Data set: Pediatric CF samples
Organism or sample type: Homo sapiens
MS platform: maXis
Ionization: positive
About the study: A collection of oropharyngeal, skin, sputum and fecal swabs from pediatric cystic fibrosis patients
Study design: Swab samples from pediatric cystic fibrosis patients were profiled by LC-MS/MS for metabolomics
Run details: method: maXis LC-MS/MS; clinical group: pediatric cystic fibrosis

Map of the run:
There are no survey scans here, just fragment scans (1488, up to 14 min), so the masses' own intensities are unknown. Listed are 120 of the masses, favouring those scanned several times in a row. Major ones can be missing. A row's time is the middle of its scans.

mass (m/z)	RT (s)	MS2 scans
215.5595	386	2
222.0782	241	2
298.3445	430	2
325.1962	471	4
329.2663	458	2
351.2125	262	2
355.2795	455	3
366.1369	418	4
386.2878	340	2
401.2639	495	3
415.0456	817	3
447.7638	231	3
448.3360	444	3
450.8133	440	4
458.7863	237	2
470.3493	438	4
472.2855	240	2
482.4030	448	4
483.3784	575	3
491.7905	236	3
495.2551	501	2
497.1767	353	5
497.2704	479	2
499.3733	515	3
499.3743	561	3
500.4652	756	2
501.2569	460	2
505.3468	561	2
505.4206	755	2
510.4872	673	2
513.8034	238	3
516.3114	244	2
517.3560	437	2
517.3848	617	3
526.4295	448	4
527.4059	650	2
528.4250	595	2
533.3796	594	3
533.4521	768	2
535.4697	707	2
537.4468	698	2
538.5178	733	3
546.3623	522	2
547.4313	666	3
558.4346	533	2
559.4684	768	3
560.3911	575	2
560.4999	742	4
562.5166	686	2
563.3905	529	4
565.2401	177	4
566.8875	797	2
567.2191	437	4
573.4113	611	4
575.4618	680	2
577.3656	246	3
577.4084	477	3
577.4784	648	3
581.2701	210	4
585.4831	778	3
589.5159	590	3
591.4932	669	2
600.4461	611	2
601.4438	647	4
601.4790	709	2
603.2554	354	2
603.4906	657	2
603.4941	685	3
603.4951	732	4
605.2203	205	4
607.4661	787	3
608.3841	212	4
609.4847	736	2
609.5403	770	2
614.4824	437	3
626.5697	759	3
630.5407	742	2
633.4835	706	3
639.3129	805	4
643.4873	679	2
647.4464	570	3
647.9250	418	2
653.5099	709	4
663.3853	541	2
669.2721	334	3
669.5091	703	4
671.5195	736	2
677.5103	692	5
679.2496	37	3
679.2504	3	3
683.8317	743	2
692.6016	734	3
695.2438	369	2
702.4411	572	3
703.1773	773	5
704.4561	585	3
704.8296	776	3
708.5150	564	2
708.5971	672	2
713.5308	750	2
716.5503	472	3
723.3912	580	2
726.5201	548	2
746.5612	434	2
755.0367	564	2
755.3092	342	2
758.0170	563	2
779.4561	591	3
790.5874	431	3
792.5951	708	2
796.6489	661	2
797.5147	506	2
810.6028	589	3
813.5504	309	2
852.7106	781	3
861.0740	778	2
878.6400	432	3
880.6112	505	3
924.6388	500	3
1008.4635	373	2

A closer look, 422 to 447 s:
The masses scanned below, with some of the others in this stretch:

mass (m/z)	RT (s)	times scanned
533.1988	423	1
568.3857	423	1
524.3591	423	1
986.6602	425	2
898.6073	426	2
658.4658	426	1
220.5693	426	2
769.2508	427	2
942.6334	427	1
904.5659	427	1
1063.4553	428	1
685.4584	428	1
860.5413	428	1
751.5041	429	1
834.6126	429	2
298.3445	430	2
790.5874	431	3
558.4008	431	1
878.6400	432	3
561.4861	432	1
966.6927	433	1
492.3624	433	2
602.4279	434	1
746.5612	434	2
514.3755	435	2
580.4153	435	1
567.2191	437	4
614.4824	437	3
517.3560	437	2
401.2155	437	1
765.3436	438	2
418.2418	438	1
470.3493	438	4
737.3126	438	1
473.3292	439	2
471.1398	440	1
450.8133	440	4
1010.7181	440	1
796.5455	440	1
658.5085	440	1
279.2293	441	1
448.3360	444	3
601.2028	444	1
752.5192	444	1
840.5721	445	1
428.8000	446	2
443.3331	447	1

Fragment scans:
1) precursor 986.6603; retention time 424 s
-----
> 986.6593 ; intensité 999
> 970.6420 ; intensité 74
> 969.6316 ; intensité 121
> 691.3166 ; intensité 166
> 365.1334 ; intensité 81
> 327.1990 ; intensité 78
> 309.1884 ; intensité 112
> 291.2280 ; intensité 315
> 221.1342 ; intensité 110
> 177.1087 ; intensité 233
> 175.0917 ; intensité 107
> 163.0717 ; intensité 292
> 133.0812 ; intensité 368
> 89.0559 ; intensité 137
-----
Best ion formula, uncertain: C49H96NO18+. A better scan would help confirm this. Some main peaks are unassigned, so the spectrum may be mixed.

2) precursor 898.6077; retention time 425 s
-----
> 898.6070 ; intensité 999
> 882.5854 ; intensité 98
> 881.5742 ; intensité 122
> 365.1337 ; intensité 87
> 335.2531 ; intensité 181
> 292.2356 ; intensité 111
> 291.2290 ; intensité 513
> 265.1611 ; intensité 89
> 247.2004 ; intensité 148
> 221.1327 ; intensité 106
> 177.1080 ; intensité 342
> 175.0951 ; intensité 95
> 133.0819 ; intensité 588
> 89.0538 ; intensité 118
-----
Best ion formula, uncertain: C45H88NO16+. A better scan would help confirm this.

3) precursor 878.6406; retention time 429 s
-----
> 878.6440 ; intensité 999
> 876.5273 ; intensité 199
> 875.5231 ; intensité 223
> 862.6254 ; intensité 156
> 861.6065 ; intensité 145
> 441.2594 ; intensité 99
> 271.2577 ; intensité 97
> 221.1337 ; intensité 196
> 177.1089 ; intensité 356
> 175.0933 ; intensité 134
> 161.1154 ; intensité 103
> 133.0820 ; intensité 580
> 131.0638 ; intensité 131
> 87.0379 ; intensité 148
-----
Best ion formula, uncertain: C43H92NO16+. A better scan would help confirm this. Some main peaks are unassigned, so the spectrum may be mixed.

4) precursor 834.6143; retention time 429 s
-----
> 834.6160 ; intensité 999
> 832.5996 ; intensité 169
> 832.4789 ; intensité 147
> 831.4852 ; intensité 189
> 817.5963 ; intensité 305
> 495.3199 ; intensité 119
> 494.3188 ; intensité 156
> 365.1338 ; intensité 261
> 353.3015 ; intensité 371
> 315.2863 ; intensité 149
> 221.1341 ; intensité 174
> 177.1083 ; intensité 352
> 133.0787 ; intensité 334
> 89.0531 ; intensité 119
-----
Best ion formula, uncertain: C41H88NO15+. A better scan would help confirm this.

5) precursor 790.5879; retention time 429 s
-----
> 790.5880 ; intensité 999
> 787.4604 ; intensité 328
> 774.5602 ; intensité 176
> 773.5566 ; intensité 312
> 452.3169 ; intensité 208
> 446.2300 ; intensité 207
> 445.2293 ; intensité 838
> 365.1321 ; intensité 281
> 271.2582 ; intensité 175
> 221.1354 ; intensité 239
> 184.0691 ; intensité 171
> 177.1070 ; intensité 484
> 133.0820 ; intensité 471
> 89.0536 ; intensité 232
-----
Best ion formula, uncertain: C39H84NO14+. A better scan would help confirm this. Some main peaks are unassigned, so the spectrum may be mixed.

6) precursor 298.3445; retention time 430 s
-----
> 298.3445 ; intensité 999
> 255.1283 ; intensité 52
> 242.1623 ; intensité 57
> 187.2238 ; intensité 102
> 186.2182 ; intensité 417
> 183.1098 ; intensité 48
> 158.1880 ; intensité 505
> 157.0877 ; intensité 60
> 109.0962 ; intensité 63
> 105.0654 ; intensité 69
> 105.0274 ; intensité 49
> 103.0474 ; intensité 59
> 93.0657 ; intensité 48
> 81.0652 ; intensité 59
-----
The ion is C20H44N+. A better scan would help confirm this. Some main peaks are unassigned, so the spectrum may be mixed.

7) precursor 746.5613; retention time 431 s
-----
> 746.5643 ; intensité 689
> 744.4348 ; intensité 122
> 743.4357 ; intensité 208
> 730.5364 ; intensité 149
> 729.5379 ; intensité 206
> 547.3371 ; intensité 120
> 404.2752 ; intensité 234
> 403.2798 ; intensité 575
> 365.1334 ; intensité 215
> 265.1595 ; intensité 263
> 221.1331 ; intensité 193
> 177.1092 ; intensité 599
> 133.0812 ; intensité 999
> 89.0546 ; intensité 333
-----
Best ion formula, uncertain: C37H80NO13+. A better scan would help confirm this. Some main peaks are unassigned, so the spectrum may be mixed.

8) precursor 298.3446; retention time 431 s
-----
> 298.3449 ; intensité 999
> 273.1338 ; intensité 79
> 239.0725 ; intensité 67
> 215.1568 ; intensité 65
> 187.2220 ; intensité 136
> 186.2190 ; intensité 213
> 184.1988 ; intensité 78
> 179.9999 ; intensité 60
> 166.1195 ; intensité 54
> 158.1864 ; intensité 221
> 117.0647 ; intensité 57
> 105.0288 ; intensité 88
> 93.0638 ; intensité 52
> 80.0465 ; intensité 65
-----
The ion is C20H44N+. A better scan would help confirm this.

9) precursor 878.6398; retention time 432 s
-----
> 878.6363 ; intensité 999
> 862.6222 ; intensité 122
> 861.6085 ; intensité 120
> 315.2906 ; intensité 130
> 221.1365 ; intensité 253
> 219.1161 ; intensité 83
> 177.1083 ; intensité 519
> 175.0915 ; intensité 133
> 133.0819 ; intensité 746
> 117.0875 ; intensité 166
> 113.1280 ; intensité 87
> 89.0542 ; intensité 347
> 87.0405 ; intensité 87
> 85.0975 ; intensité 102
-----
Best ion formula, uncertain: C43H92NO16+. Some main peaks are unassigned, so the spectrum may be mixed.

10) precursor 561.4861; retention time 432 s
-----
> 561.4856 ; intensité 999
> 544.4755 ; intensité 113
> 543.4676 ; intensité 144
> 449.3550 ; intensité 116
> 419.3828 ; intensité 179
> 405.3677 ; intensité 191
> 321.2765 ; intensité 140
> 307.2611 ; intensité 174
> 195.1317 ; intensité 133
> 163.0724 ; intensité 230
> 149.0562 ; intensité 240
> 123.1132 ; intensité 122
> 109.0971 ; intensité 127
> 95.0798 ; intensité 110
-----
Best ion formula, uncertain: C36H65O4+. A better scan would help confirm this.

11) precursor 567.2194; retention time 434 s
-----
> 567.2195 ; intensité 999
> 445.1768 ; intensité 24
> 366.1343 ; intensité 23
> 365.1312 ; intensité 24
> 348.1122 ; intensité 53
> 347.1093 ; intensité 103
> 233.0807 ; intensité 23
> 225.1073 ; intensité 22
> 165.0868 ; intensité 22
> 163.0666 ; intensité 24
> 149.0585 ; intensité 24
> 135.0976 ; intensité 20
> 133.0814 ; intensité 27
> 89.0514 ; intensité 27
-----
Best ion formula, uncertain: C29H36NaO10+. A better scan would help confirm this.

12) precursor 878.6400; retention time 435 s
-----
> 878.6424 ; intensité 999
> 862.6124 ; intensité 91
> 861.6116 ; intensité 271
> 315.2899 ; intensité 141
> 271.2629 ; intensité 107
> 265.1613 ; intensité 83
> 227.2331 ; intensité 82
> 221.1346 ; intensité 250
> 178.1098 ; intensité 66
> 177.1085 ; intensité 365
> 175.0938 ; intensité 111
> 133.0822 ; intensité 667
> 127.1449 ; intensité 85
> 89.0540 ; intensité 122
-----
Best ion formula, uncertain: C43H92NO16+. A better scan would help confirm this.

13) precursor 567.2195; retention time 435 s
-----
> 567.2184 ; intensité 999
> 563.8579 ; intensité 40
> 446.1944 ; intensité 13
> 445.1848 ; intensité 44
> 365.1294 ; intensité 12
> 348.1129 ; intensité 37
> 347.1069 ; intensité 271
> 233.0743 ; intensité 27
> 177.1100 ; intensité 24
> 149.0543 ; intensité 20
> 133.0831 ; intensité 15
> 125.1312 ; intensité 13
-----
Best ion formula, uncertain: C29H36NaO10+. A better scan would help confirm this.

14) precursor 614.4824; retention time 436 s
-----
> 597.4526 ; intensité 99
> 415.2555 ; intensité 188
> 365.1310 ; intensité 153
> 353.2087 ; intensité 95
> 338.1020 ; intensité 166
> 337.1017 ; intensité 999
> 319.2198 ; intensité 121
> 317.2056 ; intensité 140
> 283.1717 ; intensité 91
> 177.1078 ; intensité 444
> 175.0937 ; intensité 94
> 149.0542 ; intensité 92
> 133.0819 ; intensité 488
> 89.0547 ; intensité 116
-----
Likely formula C31H64O10 ([M+NH4]+, ion C31H68NO10+). Some main peaks are unassigned, so the spectrum may be mixed.

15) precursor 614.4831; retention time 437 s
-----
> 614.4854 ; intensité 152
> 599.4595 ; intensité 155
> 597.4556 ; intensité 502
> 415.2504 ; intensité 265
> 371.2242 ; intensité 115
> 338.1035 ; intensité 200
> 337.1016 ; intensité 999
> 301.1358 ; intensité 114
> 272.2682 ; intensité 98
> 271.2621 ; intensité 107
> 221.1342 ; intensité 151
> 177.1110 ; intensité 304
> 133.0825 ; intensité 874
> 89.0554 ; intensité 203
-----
Best ion formula, uncertain: C31H68NO10+.

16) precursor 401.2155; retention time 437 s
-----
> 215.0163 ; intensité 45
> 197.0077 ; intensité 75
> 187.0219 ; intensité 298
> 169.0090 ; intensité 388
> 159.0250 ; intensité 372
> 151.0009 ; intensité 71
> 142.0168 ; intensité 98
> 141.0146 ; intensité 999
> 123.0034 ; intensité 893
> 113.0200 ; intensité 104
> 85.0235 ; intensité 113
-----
Likely formula C20H32O8 ([M+H]+, ion C20H33O8+). Some main peaks are unassigned, so the spectrum may be mixed.

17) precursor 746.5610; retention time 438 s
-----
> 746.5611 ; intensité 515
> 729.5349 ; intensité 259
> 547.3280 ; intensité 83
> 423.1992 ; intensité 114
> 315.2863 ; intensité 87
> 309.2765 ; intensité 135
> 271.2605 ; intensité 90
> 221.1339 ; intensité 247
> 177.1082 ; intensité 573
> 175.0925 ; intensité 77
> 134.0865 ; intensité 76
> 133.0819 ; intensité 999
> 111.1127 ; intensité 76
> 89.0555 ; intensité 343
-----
Best ion formula, uncertain: C37H80NO13+. A better scan would help confirm this. Some main peaks are unassigned, so the spectrum may be mixed.

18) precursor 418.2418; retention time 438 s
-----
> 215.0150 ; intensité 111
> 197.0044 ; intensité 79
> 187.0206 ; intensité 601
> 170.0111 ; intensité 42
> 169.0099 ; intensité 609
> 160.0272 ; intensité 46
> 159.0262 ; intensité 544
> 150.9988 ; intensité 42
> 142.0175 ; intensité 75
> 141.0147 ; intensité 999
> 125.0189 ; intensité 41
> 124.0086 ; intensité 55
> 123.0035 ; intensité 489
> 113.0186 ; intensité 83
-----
Elutes with scan 16, and together they fit one molecule, C20H32O8, as [M+H]+ there and [M+NH4]+ here. The ion is then C20H36NO8+.

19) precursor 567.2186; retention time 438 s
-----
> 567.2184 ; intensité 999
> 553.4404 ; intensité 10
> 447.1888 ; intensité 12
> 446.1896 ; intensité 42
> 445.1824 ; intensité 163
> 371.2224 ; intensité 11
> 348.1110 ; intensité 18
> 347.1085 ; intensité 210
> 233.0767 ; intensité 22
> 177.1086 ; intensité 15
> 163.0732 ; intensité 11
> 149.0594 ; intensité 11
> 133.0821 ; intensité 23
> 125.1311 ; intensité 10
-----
Likely formula C29H36O10 ([M+Na]+, ion C29H36NaO10+). Confidence 0.82.
Peak formulas, by exact mass: m/z 149.0594 C9H9O2+; m/z 163.0732 C8H12NaO2+; m/z 233.0767 C11H14NaO4+; m/z 347.1085 C16H20NaO7+; m/z 371.2224 C23H31O4+; m/z 446.1896 C22H31NaO8+•; m/z 567.2184 C29H36NaO10+ precursor

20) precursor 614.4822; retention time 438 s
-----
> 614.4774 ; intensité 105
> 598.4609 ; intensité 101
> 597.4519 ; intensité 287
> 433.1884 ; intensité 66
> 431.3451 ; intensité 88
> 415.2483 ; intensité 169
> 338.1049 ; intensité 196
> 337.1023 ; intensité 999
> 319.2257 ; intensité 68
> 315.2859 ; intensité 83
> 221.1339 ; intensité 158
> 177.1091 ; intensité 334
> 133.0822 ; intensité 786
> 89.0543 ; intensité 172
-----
Best ion formula, uncertain: C31H68NO10+. Some main peaks are unassigned, so the spectrum may be mixed.

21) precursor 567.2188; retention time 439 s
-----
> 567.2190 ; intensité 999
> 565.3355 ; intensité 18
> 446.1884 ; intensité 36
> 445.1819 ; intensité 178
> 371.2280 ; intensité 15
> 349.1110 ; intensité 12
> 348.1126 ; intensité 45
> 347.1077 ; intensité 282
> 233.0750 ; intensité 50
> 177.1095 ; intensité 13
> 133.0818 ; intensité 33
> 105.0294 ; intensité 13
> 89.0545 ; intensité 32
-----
Likely formula C29H36O10 ([M+Na]+, ion C29H36NaO10+). Confidence 0.81.
Peak formulas, by exact mass: m/z 347.1077 C16H20NaO7+; m/z 445.1819 C22H30NaO8+; m/z 446.1884 C22H31NaO8+•; m/z 567.2190 C29H36NaO10+ precursor

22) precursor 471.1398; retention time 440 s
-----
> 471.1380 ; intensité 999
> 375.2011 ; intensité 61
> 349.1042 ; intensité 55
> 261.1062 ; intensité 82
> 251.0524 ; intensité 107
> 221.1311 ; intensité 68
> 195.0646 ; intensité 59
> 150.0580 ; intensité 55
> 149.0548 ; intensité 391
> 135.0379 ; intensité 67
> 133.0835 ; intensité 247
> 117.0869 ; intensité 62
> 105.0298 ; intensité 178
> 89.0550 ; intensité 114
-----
Best ion formula, uncertain: C23H28KO8+. A better scan would help confirm this.

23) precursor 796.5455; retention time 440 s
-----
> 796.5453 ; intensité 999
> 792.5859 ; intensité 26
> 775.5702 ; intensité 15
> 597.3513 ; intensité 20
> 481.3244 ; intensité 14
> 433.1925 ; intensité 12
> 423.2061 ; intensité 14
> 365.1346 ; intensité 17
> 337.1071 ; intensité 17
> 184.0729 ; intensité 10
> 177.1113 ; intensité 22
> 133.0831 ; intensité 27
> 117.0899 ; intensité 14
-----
Best ion formula, uncertain: C44H79NO9P+. A better scan would help confirm this. Confidence 0.75.
Peak formulas, by exact mass: m/z 117.0899 C6H13O2+; m/z 184.0729 C5H15NO4P+; m/z 337.1071 C20H17O5+; m/z 365.1346 C15H26O8P+; m/z 423.2061 C26H32O3P+; m/z 597.3513 C32H54O8P+; m/z 796.5453 C44H79NO9P+ precursor

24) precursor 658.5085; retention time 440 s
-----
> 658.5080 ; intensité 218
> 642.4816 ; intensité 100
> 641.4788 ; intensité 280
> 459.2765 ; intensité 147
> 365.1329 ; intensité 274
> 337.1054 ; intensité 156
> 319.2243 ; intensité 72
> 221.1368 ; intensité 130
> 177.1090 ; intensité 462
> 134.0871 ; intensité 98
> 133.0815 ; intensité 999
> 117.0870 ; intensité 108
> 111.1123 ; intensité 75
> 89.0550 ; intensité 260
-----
The ion is C33H72NO11+. A better scan would help confirm this. Some main peaks are unassigned, so the spectrum may be mixed.

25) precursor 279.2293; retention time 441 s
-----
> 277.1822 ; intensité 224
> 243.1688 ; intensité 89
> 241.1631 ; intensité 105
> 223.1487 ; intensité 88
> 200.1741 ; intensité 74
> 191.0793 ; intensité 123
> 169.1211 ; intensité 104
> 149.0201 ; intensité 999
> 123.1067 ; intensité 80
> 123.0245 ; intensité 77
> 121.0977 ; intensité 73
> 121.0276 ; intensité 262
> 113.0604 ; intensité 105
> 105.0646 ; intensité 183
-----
Best ion formula, uncertain: C18H31O2+. A better scan would help confirm this. Some main peaks are unassigned, so the spectrum may be mixed.

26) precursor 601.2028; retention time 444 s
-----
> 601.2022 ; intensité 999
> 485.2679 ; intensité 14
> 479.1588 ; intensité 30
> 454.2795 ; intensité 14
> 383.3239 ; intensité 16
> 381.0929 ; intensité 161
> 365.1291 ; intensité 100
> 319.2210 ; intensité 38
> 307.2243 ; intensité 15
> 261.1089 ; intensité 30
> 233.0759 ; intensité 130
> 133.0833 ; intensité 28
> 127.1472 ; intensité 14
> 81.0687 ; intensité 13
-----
Best ion formula, uncertain: C32H34NaO10+. A better scan would help confirm this.

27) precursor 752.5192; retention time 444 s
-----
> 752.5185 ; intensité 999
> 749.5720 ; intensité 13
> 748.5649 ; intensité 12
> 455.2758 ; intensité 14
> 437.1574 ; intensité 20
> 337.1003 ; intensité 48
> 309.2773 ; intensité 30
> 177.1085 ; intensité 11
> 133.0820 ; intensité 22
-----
Best ion formula, uncertain: C42H75NO8P+. A better scan would help confirm this.

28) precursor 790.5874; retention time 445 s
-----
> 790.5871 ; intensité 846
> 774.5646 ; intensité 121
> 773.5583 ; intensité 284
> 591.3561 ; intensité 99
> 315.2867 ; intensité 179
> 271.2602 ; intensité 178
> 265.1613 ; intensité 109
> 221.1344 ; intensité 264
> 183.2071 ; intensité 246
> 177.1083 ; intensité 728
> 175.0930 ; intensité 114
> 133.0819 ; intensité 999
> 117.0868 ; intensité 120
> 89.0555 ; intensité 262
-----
The ion is C39H84NO14+. A better scan would help confirm this. Some main peaks are unassigned, so the spectrum may be mixed.

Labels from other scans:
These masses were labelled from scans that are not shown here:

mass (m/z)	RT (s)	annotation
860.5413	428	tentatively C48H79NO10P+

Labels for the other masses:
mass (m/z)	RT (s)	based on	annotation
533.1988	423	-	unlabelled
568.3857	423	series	probably a PEG-type polymer or detergent, one of a series 44.026 Da apart in neutral mass
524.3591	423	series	probably a PEG-type polymer or detergent, one of a series 44.026 Da apart in neutral mass
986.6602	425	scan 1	tentatively C49H96NO18+ (the spectrum may be mixed)
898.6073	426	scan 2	tentatively C45H88NO16+
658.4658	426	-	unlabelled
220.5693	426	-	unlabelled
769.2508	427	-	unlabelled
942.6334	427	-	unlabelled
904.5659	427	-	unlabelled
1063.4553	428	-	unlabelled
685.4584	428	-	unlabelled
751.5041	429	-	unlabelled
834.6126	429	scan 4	tentatively C41H88NO15+
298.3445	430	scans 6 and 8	probably C20H44N+ (the spectrum may be mixed)
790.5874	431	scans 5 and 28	tentatively C39H84NO14+ (the spectrum may be mixed)
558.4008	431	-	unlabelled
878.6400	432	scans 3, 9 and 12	tentatively C43H92NO16+ (the spectrum may be mixed)
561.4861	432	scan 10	tentatively C36H65O4+
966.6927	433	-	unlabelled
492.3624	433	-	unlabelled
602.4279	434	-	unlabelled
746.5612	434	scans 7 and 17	tentatively C37H80NO13+ (the spectrum may be mixed)
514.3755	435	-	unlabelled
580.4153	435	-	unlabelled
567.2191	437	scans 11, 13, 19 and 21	probably C29H36O10 [M+Na]+
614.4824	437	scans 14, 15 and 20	probably C31H64O10 [M+NH4]+ (the spectrum may be mixed), in a PEG-type series, so probably a contaminant
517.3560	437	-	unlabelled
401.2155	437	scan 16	probably C20H32O8 [M+H]+ (the spectrum may be mixed)
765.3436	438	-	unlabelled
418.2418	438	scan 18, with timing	probably [M+NH4]+ of the molecule that gives 401.2155 (C20H32O8)
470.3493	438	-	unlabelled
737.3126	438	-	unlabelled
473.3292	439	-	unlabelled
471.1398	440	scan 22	tentatively C23H28KO8+
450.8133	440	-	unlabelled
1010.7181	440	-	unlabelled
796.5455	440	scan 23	tentatively C44H79NO9P+
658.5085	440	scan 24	probably C33H72NO11+ (the spectrum may be mixed), in a PEG-type series, so probably a contaminant
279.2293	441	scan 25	tentatively C18H31O2+ (the spectrum may be mixed)
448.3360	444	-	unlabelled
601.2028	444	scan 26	tentatively C32H34NaO10+
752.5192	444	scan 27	tentatively C42H75NO8P+
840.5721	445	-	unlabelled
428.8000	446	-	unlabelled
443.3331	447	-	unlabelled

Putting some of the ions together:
- At 437 s, 2 masses probably come from one molecule, C20H32O8: 401.2155 [M+H]+ and 418.2418 [M+NH4]+.